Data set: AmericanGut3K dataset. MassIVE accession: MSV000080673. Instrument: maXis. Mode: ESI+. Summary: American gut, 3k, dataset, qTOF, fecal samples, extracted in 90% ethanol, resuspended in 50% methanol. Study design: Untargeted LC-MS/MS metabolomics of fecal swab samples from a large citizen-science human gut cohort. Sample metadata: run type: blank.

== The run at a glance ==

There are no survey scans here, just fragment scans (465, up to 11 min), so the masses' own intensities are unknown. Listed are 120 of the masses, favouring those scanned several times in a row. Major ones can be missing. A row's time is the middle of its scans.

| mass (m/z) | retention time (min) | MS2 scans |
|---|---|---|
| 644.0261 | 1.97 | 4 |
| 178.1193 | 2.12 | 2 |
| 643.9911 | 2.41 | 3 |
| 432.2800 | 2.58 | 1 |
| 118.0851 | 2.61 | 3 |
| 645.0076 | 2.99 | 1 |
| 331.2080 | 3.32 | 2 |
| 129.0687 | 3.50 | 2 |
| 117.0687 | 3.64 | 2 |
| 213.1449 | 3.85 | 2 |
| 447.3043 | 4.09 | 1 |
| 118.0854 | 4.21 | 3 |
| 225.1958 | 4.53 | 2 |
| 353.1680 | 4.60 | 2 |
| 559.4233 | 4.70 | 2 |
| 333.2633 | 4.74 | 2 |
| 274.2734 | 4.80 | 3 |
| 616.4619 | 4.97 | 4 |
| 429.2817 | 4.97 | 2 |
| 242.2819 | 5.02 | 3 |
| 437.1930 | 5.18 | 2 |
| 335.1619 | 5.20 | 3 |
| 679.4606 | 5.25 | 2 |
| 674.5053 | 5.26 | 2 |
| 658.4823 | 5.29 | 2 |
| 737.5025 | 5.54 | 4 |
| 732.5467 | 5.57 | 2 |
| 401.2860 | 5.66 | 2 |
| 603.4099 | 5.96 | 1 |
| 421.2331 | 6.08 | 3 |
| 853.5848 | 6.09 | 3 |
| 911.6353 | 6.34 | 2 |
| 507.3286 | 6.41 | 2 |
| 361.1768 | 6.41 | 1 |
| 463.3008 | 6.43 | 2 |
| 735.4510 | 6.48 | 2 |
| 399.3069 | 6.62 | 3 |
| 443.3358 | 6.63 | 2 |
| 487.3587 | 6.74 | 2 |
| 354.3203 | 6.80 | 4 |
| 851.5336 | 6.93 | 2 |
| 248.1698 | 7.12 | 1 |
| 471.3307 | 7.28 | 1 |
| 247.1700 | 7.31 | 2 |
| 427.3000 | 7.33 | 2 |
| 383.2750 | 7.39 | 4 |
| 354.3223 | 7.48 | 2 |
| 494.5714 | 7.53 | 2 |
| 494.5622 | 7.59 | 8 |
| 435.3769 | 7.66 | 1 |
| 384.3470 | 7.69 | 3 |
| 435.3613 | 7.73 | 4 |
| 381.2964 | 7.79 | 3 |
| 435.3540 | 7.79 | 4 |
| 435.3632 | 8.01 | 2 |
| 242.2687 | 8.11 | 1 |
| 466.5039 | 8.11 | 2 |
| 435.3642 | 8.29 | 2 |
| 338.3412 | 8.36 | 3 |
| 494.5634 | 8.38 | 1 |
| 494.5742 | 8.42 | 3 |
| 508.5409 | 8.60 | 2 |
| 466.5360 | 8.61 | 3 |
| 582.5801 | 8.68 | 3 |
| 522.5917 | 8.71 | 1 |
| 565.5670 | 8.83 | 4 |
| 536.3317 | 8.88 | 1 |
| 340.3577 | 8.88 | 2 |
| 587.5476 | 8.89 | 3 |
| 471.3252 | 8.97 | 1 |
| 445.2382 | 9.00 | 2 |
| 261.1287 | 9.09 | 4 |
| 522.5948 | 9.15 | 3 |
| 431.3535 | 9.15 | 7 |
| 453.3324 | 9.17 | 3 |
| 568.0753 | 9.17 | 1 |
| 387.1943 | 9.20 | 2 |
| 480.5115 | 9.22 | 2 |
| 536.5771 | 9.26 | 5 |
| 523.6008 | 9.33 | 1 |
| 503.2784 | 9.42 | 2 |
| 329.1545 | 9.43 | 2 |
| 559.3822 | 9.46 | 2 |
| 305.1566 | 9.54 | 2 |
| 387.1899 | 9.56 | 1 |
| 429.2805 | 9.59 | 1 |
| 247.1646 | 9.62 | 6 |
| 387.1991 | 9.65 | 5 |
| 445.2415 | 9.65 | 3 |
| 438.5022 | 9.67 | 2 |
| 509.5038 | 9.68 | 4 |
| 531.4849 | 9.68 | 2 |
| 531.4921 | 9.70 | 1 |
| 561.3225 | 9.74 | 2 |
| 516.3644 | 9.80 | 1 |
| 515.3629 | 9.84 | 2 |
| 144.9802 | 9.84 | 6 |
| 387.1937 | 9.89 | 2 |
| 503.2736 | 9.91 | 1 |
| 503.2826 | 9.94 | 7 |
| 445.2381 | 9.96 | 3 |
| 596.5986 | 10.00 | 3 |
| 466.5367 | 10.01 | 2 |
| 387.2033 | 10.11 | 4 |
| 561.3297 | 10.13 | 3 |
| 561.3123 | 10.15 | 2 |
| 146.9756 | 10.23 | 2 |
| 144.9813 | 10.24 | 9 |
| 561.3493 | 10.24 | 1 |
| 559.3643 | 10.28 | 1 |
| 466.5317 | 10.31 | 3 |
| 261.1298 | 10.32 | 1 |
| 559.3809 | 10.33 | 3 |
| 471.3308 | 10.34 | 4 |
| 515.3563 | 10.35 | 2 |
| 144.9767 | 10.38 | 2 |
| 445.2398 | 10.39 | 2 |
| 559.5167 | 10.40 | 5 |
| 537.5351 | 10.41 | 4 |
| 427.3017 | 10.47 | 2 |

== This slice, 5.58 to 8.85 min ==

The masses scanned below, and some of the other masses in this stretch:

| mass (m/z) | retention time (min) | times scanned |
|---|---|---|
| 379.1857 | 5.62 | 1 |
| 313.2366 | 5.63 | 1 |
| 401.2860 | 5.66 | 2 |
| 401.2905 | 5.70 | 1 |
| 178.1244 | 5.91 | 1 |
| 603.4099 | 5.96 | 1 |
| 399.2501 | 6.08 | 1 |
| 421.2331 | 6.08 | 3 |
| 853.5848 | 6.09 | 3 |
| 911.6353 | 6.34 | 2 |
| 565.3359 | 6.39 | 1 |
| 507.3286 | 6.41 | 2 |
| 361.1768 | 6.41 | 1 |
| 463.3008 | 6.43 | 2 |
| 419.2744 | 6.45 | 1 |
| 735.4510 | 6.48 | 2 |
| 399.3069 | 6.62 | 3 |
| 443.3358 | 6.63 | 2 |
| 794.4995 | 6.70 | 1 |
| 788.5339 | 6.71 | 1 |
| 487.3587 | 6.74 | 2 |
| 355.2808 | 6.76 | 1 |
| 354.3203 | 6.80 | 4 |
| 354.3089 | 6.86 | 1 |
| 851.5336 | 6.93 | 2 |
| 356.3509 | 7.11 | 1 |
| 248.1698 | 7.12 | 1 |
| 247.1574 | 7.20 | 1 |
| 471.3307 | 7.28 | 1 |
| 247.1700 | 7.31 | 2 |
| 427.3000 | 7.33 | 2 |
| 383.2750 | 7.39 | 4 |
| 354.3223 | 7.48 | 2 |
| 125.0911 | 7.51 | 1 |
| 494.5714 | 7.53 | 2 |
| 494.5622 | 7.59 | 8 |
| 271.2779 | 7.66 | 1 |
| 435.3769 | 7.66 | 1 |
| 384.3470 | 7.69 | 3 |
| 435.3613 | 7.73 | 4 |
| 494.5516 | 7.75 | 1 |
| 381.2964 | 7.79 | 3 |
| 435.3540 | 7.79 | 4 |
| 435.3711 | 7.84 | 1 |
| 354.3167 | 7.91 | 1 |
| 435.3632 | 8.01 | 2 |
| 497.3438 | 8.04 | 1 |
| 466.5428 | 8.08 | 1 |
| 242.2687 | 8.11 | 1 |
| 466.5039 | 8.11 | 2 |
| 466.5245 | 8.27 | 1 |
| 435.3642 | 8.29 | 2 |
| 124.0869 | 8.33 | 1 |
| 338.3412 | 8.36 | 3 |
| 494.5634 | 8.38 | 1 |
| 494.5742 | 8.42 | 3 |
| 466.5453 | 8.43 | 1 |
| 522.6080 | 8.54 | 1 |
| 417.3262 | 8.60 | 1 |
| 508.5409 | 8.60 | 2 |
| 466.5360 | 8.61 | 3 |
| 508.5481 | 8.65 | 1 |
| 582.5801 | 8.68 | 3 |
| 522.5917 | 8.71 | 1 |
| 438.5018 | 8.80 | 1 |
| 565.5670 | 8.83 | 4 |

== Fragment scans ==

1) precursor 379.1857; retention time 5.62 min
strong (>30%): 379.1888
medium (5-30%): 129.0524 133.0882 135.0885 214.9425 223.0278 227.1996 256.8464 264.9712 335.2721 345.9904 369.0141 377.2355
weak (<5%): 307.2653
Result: Best ion formula, uncertain: C22H28NaO4+. A better scan would help confirm this.

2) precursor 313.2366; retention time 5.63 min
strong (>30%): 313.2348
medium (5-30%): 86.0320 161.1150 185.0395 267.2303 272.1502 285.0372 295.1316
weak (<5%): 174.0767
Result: Ion formula C18H33O4+; adduct and structure open. A better scan would help confirm this.

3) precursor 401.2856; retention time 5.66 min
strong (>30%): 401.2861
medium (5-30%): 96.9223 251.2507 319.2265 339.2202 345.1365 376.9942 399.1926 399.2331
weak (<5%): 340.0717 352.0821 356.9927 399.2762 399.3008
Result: Best ion formula, uncertain: C20H42NaO6+. This ion alone may not settle the call.

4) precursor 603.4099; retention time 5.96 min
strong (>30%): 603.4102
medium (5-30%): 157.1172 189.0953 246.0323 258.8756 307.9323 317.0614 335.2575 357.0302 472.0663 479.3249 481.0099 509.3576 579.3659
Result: Best ion formula, uncertain: C30H60NaO10+. This ion alone may not settle the call.

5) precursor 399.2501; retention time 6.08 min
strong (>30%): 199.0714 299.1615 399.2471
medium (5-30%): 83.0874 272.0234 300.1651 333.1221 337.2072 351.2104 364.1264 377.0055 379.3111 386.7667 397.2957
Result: [M+H]+ of C18H39O7P; a weak lead is Tri(butoxyethyl)phosphate, CCCCOCCOP(=O)(OCCOCCCC)OCCOCCCC or something close to it.

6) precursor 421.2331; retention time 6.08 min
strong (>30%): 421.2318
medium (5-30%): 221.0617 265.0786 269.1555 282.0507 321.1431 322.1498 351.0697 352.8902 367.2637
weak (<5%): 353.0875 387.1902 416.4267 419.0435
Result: Elutes with scan 5, and together they fit one molecule, C18H39O7P, as [M+H]+ there and [M+Na]+ here. So this ion is probably C18H39NaO7P+.

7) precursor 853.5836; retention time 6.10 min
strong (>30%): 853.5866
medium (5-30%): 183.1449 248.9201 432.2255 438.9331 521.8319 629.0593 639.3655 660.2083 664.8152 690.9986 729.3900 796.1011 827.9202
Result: Best ion formula, uncertain: C42H86NaO15+. This ion alone may not settle the call.

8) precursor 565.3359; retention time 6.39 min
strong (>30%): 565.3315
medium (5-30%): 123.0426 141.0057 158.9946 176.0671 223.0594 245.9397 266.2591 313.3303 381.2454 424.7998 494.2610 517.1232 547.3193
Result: Best ion formula, uncertain: C29H50NaO9+. This ion alone may not settle the call.

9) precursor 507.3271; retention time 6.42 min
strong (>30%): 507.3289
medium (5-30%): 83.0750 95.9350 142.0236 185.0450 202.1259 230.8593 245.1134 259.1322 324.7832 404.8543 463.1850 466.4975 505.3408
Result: Ion formula C27H48NaO7+; adduct and structure open. A better scan would help confirm this.

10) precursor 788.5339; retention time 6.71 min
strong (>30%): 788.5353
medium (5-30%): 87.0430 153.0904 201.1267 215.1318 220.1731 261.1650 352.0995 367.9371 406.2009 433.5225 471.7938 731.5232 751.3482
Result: Ion formula C38H78NO15+; adduct and structure open. A better scan would help confirm this.

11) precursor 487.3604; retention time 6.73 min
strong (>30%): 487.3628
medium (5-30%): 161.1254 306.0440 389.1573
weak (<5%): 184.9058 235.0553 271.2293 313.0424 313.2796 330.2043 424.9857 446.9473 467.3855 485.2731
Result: Best ion formula, uncertain: C25H52NaO7+. This ion alone may not settle the call.

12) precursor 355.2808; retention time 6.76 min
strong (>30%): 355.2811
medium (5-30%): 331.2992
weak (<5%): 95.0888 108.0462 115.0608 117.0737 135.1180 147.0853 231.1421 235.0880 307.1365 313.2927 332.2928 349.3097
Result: Ion formula C19H40NaO4+; adduct and structure open. This ion alone may not settle the call.

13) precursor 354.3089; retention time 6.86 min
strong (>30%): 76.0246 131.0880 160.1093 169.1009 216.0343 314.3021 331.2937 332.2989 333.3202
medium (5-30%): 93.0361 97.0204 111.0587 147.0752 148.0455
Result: Fragments with one fitting formula: 147.0752 C5H11N2O3+. Formula: undetermined. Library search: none.

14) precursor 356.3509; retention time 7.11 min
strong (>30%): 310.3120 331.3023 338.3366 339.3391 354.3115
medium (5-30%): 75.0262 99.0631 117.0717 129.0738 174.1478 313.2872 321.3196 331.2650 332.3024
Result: Ion formula C22H46NO2+; adduct and structure open. A better scan would help confirm this. Much of the strong signal is not assigned to this ion.

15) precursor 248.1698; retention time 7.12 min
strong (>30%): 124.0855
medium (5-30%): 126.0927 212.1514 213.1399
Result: Best ion formula, uncertain: C12H19N6+. What was isolated is the M+1 isotope of that ion.

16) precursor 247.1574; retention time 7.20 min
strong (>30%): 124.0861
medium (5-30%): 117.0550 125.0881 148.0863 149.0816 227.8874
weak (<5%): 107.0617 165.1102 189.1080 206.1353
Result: Formula: undetermined. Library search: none.

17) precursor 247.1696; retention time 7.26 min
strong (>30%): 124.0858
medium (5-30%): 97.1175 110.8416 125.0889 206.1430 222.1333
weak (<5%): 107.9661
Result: Best ion formula, uncertain: C16H23O2+. A better scan would help confirm this. Much of the strong signal is not assigned to this ion.

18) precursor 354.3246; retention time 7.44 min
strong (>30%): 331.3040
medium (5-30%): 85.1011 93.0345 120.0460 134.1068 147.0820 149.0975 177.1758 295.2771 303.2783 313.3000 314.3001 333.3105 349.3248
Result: Fragments with one fitting formula: 85.1011 C6H13+. Formula: undetermined. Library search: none.

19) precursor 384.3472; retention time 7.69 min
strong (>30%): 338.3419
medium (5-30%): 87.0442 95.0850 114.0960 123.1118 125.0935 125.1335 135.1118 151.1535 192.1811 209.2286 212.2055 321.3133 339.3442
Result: [M+H]+ of C23H45NO3; a weak lead is 4-hydroxy-1-octadecylpyrrolidine-2-carboxylic acid, CCCCCCCCCCCCCCCCCCN1CC(O)CC1C(=O)O or something close to it.
Chance of each structure for C23H45NO3 [M+H]+:
  0.18 4-hydroxy-1-octadecylpyrrolidine-2-carboxylic acid, CCCCCCCCCCCCCCCCCCN1CC(O)CC1C(=O)O
  0.82 not listed
Peaks:
  m/z 87.0442 C4H7O2+
  m/z 95.0850 C7H11+
  m/z 321.3133 C22H41O+ (CH5NO2 lost)
  m/z 338.3419 C22H44NO+ (CH2O2 lost)

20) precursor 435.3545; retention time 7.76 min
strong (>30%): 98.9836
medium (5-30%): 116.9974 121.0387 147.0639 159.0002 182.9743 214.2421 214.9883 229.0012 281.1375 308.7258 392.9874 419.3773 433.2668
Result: Best ion formula, uncertain: C24H48N2NaO3+. A better scan would help confirm this.
Chance of each structure for C24H48N2O3 [M+Na]+:
  0.33 2-amino-6-(octadecanoylamino)hexanoic acid, CCCCCCCCCCCCCCCCCC(=O)NCCCCC(N)C(=O)O
  0.67 not listed

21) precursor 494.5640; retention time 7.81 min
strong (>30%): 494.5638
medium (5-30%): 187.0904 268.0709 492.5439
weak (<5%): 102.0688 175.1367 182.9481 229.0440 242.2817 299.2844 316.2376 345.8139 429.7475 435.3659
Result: Best ion formula, uncertain: C34H72N+. A better scan would help confirm this.

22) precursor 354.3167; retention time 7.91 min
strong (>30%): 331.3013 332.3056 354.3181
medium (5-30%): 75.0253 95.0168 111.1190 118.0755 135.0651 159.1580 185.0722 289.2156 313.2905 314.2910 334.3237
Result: Formula: undetermined. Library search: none.

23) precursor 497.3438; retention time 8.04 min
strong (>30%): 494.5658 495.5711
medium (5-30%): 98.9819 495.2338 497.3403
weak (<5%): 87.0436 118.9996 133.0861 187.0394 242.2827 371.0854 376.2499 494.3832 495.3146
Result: Best ion formula, uncertain: C28H49O7+. A better scan would help confirm this. Much of the strong signal is not assigned to this ion.

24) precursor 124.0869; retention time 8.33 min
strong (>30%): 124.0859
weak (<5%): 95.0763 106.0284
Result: Ion formula C6H10N3+; adduct and structure open. A better scan would help confirm this.

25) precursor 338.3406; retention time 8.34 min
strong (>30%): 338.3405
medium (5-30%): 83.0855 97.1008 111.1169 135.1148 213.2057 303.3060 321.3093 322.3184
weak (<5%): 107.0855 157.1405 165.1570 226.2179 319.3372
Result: Ion formula C22H44NO+; adduct and structure open.

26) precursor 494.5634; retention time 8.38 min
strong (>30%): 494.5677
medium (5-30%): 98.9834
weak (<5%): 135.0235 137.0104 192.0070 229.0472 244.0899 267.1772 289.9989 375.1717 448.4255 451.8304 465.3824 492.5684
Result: Best ion formula, uncertain: C34H72N+. A better scan would help confirm this.

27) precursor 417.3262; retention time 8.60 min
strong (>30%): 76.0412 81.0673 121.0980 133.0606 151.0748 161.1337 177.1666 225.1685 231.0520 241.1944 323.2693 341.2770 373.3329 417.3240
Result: Formula: undetermined. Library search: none.

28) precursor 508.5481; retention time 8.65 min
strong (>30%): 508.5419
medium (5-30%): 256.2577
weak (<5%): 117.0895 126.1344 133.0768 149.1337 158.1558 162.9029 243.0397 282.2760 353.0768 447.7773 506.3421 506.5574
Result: Best ion formula, uncertain: C34H70NO+. A better scan would help confirm this.

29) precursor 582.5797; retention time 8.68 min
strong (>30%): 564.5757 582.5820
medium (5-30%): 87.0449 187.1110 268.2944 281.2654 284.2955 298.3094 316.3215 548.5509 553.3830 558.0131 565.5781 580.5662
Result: Best ion formula, uncertain: C37H76NO3+.

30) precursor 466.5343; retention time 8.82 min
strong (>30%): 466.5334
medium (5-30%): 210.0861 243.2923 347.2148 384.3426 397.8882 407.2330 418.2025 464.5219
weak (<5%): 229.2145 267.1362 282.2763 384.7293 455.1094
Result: Best ion formula, uncertain: C32H68N+.

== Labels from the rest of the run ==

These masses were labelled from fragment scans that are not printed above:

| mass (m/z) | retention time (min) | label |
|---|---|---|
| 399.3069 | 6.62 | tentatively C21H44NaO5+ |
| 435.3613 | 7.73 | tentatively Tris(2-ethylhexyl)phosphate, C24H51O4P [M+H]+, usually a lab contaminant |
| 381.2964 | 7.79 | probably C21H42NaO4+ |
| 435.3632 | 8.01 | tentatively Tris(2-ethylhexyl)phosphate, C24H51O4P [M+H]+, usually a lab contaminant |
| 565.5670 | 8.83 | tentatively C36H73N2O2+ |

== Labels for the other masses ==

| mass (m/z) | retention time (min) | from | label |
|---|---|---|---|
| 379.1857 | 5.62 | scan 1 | tentatively C22H28NaO4+ |
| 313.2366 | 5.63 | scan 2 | probably C18H33O4+ |
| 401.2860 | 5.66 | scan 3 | tentatively C20H42NaO6+ |
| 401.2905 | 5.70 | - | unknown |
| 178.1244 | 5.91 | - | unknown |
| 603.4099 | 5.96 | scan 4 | tentatively C30H60NaO10+ |
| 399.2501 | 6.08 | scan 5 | tentatively Tri(butoxyethyl)phosphate or an isomer, C18H39O7P [M+H]+, usually a lab contaminant |
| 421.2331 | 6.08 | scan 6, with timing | probably [M+Na]+ of the molecule that gives 399.2501 (tentatively Tri(butoxyethyl)phosphate or an isomer), usually a lab contaminant |
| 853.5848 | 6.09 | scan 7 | tentatively C42H86NaO15+ |
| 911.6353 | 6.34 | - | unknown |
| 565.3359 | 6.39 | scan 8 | tentatively C29H50NaO9+ |
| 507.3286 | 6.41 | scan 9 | probably C27H48NaO7+ |
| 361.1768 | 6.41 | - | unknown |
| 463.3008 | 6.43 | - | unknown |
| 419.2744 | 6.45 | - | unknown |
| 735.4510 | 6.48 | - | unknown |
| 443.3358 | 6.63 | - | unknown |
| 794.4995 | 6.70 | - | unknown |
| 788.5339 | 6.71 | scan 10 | probably C38H78NO15+ |
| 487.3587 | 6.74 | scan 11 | tentatively C25H52NaO7+ |
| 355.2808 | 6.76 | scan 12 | probably C19H40NaO4+ |
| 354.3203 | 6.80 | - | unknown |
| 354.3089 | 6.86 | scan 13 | unknown |
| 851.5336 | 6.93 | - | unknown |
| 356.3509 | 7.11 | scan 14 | probably C22H46NO2+ (the spectrum may be mixed) |
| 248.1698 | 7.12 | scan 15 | perhaps an isotope peak of C12H19N6+ |
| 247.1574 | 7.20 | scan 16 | unknown |
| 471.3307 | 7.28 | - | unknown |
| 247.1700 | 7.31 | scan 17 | tentatively C16H23O2+ (the spectrum may be mixed) |
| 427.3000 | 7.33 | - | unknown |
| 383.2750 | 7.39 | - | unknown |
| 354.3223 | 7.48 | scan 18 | unknown |
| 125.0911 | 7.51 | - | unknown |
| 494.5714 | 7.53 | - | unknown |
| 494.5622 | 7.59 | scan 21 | tentatively C34H72N+ |
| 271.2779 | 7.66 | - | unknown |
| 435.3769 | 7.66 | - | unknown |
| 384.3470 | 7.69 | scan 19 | tentatively 4-hydroxy-1-octadecylpyrrolidine-2-carboxylic acid or an isomer, C23H45NO3 [M+H]+ |
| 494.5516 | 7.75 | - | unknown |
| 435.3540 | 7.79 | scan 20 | tentatively C24H48N2NaO3+ |
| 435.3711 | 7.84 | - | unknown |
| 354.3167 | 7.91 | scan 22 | unknown |
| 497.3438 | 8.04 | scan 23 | tentatively C28H49O7+ (the spectrum may be mixed) |
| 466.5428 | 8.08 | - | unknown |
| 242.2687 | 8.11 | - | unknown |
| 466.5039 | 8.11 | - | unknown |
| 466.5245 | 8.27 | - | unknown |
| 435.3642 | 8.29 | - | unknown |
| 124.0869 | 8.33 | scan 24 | probably C6H10N3+ |
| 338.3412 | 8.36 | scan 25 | probably C22H44NO+ |
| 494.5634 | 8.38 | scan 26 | tentatively C34H72N+ |
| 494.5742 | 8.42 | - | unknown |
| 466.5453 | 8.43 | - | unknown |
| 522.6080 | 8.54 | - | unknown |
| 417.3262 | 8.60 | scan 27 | unknown |
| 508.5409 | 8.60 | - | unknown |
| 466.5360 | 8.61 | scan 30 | tentatively C32H68N+ |
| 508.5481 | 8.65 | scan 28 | tentatively C34H70NO+ |
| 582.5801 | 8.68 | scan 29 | tentatively C37H76NO3+ |
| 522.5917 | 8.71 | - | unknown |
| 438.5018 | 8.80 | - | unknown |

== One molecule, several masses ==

- At 6.08 min, 2 masses probably come from one molecule, tentatively Tri(butoxyethyl)phosphate or an isomer (C18H39O7P), usually a lab contaminant: 399.2501 [M+H]+ and 421.2331 [M+Na]+.